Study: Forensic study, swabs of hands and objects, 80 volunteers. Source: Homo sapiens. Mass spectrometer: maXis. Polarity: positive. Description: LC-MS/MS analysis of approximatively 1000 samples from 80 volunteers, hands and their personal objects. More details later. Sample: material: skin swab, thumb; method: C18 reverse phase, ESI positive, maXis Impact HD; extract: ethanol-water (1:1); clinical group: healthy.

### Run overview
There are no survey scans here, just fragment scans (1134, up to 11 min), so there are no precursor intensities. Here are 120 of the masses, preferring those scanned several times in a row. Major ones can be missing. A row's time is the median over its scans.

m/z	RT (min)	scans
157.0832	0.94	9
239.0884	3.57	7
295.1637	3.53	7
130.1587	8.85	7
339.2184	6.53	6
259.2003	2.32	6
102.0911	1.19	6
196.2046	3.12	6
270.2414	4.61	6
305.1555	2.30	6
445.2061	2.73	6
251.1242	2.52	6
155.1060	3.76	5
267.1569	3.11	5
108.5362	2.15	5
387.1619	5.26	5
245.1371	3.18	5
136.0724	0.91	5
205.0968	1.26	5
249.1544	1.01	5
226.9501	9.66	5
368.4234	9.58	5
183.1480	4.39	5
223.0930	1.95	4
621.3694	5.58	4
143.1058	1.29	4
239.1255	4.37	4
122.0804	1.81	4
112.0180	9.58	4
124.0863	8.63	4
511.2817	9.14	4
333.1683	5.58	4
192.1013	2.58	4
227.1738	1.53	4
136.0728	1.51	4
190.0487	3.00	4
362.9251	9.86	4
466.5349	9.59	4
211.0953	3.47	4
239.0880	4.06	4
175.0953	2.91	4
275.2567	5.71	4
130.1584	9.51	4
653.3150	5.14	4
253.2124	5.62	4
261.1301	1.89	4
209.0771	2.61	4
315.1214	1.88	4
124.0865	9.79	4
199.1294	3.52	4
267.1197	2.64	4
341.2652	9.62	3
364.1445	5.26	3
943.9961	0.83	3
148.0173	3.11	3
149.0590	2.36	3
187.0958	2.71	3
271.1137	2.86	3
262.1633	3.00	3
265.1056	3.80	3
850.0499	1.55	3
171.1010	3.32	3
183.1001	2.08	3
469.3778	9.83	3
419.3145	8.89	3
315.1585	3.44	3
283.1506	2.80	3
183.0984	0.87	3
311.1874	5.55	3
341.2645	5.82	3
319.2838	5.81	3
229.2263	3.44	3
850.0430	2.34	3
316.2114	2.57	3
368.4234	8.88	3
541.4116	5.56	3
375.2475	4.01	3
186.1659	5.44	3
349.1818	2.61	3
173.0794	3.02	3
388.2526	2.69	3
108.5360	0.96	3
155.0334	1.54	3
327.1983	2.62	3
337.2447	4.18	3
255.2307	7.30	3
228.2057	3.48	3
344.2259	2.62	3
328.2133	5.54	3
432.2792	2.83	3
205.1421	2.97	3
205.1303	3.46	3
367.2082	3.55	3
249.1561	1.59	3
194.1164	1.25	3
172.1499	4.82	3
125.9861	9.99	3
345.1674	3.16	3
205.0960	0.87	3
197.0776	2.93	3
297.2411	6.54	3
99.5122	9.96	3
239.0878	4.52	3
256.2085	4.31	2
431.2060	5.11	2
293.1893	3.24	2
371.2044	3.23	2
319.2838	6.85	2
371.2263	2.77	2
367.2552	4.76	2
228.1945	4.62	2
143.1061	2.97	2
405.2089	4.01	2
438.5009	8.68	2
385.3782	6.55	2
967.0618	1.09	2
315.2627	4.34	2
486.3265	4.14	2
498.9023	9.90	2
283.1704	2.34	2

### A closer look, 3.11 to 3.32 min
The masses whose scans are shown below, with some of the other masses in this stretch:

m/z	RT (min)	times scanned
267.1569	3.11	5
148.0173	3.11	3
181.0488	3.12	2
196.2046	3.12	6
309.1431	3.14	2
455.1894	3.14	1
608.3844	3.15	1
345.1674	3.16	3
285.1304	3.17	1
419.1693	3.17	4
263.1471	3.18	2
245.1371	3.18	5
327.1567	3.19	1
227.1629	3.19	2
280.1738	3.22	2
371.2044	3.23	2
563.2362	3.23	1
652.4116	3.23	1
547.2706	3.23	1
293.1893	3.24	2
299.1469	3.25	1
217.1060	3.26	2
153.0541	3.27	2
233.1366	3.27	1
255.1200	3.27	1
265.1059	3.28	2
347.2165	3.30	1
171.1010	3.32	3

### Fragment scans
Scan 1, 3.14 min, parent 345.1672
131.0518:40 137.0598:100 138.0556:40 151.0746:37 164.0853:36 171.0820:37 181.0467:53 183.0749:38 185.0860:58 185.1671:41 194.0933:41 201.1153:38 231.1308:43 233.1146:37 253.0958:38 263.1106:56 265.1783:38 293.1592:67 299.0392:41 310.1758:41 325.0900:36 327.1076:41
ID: Best ion formula, uncertain: C20H25O5+. This scan alone may not settle the call. Some main peaks are unassigned, so the spectrum may be mixed.

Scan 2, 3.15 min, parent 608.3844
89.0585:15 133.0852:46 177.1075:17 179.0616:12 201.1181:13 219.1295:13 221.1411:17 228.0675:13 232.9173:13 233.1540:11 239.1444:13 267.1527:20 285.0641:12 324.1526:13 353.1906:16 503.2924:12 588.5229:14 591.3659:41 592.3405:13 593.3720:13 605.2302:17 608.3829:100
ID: Best ion formula, uncertain: C26H58NO14+. This scan alone may not settle the call.

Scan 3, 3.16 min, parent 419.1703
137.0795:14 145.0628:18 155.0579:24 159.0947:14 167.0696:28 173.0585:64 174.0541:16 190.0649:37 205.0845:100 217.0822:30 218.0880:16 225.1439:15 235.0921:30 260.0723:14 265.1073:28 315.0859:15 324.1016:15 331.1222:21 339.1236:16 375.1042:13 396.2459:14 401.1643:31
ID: Composition C22H27O8+; not identified further. This scan alone may not settle the call.

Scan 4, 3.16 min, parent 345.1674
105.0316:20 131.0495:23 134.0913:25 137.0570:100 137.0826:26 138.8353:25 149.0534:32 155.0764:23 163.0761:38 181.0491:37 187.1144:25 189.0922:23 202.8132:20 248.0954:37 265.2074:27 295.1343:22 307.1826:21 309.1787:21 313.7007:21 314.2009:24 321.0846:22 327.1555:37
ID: Best ion formula, uncertain: C20H25O5+. Some main peaks are unassigned, so the spectrum may be mixed.

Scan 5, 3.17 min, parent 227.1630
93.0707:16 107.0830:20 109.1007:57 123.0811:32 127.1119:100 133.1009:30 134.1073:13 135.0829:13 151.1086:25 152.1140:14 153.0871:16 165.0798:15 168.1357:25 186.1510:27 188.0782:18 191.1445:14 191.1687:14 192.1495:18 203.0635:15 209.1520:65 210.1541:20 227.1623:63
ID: Composition C13H23O3+; not identified further.

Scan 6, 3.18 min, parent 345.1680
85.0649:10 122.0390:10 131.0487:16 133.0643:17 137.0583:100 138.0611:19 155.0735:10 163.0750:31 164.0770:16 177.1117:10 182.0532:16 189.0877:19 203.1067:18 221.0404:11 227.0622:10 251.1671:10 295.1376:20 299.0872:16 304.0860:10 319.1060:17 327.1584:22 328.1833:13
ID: C20H25O5+; most likely C20H24O5 as [M+H]+. No structure assigned.
Candidates, with the chance of each: 3,4-Divanillyltetrahydrofuran, COc1cc(CC2COCC2Cc2ccc(O)c(OC)c2)ccc1O as [M+H]+, p=0.13; Secoisolariciresinol, COc1cc(CC(CO)C(CO)Cc2ccc(O)c(OC)c2)ccc1O as [M+H-H2O]+, p=0.09; none of these, p=0.78
Assigned peaks: m/z 85.0649 C5H9O+; m/z 131.0487 C9H7O+; m/z 133.0643 C9H9O+; m/z 137.0583 C8H9O2+; m/z 163.0750 C10H11O2+; m/z 203.1067 C13H15O2+; m/z 327.1584 C20H23O4+

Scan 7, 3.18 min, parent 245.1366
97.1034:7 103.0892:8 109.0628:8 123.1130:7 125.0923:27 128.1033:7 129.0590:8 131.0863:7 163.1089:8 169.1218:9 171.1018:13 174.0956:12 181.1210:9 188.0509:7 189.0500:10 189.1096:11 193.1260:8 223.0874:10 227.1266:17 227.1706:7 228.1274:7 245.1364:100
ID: Composition C12H21O5+; not identified further. This scan alone may not settle the call.

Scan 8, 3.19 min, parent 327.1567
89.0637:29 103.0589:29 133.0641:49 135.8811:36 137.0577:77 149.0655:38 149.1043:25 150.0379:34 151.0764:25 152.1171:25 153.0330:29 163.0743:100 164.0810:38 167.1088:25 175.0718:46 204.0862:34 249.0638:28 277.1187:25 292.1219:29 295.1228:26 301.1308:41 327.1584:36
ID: Best ion formula, uncertain: C20H23O4+. This scan alone may not settle the call. Some main peaks are unassigned, so the spectrum may be mixed.

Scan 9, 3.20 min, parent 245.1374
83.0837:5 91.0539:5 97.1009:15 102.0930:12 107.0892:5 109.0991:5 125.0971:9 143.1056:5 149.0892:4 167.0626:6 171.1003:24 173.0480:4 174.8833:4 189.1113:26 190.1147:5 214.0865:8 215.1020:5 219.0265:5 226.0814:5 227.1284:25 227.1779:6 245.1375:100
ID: Best ion formula, uncertain: C12H21O5+.

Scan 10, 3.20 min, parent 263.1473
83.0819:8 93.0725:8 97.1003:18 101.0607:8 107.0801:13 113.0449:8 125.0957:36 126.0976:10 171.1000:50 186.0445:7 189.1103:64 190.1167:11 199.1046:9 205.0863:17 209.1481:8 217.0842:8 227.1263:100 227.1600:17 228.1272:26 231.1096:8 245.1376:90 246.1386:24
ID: Tentatively the lipid MG 9:1;O2 (C12H22O6, [M+H]+). This scan alone may not settle the call.
Assigned peaks: m/z 97.1003 C7H13+; m/z 125.0957 C8H13O+; m/z 171.1000 C9H15O3+; m/z 189.1103 C9H17O4+; m/z 227.1263 C12H19O4+; m/z 245.1376 C12H21O5+

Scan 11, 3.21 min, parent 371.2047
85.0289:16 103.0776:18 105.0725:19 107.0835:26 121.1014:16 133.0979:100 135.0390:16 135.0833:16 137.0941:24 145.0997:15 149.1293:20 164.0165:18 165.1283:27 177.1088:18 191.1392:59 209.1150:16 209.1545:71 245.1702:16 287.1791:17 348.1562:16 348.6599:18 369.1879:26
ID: Best ion formula, uncertain: C19H31O7+. This scan alone may not settle the call. Some main peaks are unassigned, so the spectrum may be mixed.

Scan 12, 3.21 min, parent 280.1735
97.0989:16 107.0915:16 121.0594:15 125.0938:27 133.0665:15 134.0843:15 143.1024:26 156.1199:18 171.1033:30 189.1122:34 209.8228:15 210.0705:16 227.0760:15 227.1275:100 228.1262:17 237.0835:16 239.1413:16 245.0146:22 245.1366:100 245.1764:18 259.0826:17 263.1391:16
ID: Elutes with scan 10, and the two masses fit one molecule, C12H22O6, as [M+H]+ there and [M+NH4]+ here. Tentatively the lipid MG 9:1;O2 (C12H22O6, [M+NH4]+). Some main peaks are unassigned, so the spectrum may be mixed.

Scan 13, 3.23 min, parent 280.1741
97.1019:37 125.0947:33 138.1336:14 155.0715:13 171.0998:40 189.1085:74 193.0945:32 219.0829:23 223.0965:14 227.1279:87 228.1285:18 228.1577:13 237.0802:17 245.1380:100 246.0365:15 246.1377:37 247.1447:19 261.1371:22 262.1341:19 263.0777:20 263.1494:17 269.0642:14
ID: Comes out with scan 10, and the two masses fit one molecule, C12H22O6, as [M+H]+ there and [M+NH4]+ here. So this ion is probably C12H26NO6+.

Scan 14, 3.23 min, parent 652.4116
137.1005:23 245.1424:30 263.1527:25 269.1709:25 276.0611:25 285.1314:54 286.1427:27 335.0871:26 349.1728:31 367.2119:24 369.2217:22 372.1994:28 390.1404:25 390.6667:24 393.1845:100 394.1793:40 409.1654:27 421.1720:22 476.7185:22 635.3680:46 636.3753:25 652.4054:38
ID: Best ion formula, uncertain: C28H62NO15+. This ion alone may not settle the call.

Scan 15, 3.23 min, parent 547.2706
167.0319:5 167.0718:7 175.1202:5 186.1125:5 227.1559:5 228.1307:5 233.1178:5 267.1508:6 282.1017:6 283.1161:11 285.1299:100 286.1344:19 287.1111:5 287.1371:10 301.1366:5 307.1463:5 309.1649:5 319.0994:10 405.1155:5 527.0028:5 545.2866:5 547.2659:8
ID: Elutes with scan 10, and the two masses fit one molecule, C12H22O6, as [M+H]+ there and [2M+Na]+ here. That would make the ion C24H44NaO12+.
Assigned peaks: m/z 167.0319 C6H8NaO4+; m/z 233.1178 C14H17O3+; m/z 285.1299 C12H22NaO6+; m/z 309.1649 C15H26NaO5+; m/z 547.2659 C24H44NaO12+ precursor

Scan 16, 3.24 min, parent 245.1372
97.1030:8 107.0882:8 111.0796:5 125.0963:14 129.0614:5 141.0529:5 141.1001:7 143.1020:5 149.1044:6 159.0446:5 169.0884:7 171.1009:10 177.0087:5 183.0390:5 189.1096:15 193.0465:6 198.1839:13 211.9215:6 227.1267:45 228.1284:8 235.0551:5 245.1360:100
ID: Best ion formula, uncertain: C12H21O5+.

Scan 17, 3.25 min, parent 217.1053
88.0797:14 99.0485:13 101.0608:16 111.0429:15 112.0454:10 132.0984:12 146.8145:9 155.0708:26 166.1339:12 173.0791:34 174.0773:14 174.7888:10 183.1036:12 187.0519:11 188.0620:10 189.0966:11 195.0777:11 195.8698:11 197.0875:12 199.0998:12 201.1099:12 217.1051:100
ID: Best ion formula, uncertain: C9H14N4NaO+. This scan alone may not settle the call.

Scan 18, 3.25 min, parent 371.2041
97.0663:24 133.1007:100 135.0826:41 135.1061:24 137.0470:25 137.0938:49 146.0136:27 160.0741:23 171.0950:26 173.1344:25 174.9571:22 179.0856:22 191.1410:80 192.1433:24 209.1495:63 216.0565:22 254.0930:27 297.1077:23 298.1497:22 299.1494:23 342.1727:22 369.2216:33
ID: Best ion formula, uncertain: C19H31O7+. This scan alone may not settle the call. Some main peaks are unassigned, so the spectrum may be mixed.

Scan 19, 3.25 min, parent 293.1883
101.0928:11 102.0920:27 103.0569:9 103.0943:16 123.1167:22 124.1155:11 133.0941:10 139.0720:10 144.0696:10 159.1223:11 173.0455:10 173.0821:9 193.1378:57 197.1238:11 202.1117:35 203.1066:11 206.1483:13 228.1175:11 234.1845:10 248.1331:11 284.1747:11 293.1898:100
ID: Low-mass fragments fit 123.1167 C9H15+, 102.0920 C5H12NO+.

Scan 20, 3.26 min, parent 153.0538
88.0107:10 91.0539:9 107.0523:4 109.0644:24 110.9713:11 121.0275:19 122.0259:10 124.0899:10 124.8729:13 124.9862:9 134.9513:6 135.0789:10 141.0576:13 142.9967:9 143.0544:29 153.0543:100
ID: C8H9O3+; most likely C8H8O3 as [M+H]+. No structure assigned.

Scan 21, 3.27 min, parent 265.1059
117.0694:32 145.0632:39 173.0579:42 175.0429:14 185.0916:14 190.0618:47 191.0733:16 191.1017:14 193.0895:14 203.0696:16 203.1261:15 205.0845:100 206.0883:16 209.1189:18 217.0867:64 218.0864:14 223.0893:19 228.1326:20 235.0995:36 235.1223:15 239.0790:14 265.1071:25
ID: Composition C14H17O5+; not identified further. Some main peaks are unassigned, so the spectrum may be mixed.

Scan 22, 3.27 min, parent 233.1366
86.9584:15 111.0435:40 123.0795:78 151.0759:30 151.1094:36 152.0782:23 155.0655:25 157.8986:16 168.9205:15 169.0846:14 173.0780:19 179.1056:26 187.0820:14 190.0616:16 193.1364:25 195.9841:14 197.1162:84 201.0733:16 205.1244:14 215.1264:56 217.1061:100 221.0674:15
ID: Best ion formula, uncertain: C11H21O5+. This scan alone may not settle the call.

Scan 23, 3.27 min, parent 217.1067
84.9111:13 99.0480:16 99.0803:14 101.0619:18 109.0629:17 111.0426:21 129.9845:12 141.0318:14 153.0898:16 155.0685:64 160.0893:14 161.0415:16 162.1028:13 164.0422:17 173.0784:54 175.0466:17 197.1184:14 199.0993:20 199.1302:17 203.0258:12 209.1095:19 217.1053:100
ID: Best ion formula, uncertain: C10H17O5+. Some main peaks are unassigned, so the spectrum may be mixed.

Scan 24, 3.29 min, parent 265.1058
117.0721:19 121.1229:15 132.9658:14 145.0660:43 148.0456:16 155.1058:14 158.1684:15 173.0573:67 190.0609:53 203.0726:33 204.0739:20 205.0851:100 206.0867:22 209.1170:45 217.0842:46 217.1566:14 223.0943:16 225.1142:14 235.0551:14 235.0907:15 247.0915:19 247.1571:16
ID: Composition C14H17O5+; not identified further.

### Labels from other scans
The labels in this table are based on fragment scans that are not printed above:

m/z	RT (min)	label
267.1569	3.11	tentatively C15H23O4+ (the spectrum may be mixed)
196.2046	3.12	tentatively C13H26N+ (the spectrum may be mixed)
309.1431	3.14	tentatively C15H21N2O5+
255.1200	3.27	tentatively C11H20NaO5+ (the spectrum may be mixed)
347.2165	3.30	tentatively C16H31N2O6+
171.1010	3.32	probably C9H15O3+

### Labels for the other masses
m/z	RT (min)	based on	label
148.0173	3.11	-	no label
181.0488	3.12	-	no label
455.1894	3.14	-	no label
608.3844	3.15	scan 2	tentatively C26H58NO14+
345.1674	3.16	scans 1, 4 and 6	probably C20H24O5 [M+H]+
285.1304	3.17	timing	probably [M+Na]+ of the molecule that gives 263.1471 (tentatively MG 9:1;O2)
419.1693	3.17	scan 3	probably C22H27O8+
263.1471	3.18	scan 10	tentatively MG 9:1;O2, C12H22O6 [M+H]+
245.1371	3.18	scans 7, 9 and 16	probably C12H21O5+
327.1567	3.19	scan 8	tentatively C20H23O4+ (the spectrum may be mixed)
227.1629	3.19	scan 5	probably C13H23O3+
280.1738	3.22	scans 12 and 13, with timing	probably [M+NH4]+ of the molecule that gives 263.1471 (tentatively MG 9:1;O2)
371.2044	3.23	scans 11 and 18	tentatively C19H31O7+ (the spectrum may be mixed)
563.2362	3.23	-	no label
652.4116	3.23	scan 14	tentatively C28H62NO15+
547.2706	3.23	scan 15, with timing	probably [2M+Na]+ of the molecule that gives 263.1471 (tentatively MG 9:1;O2)
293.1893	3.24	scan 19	no label
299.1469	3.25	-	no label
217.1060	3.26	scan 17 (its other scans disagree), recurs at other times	tentatively C9H14N4NaO+ (perhaps background, or a peak's tail)
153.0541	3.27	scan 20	probably C8H8O3 [M+H]+
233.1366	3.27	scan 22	tentatively C11H21O5+
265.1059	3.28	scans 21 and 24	probably C14H17O5+ (the spectrum may be mixed)

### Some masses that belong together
- At 3.18 min, 4 masses probably come from one molecule, tentatively MG 9:1;O2 (C12H22O6): 263.1471 [M+H]+, 285.1304 [M+Na]+, 280.1738 [M+NH4]+ and 547.2706 [2M+Na]+.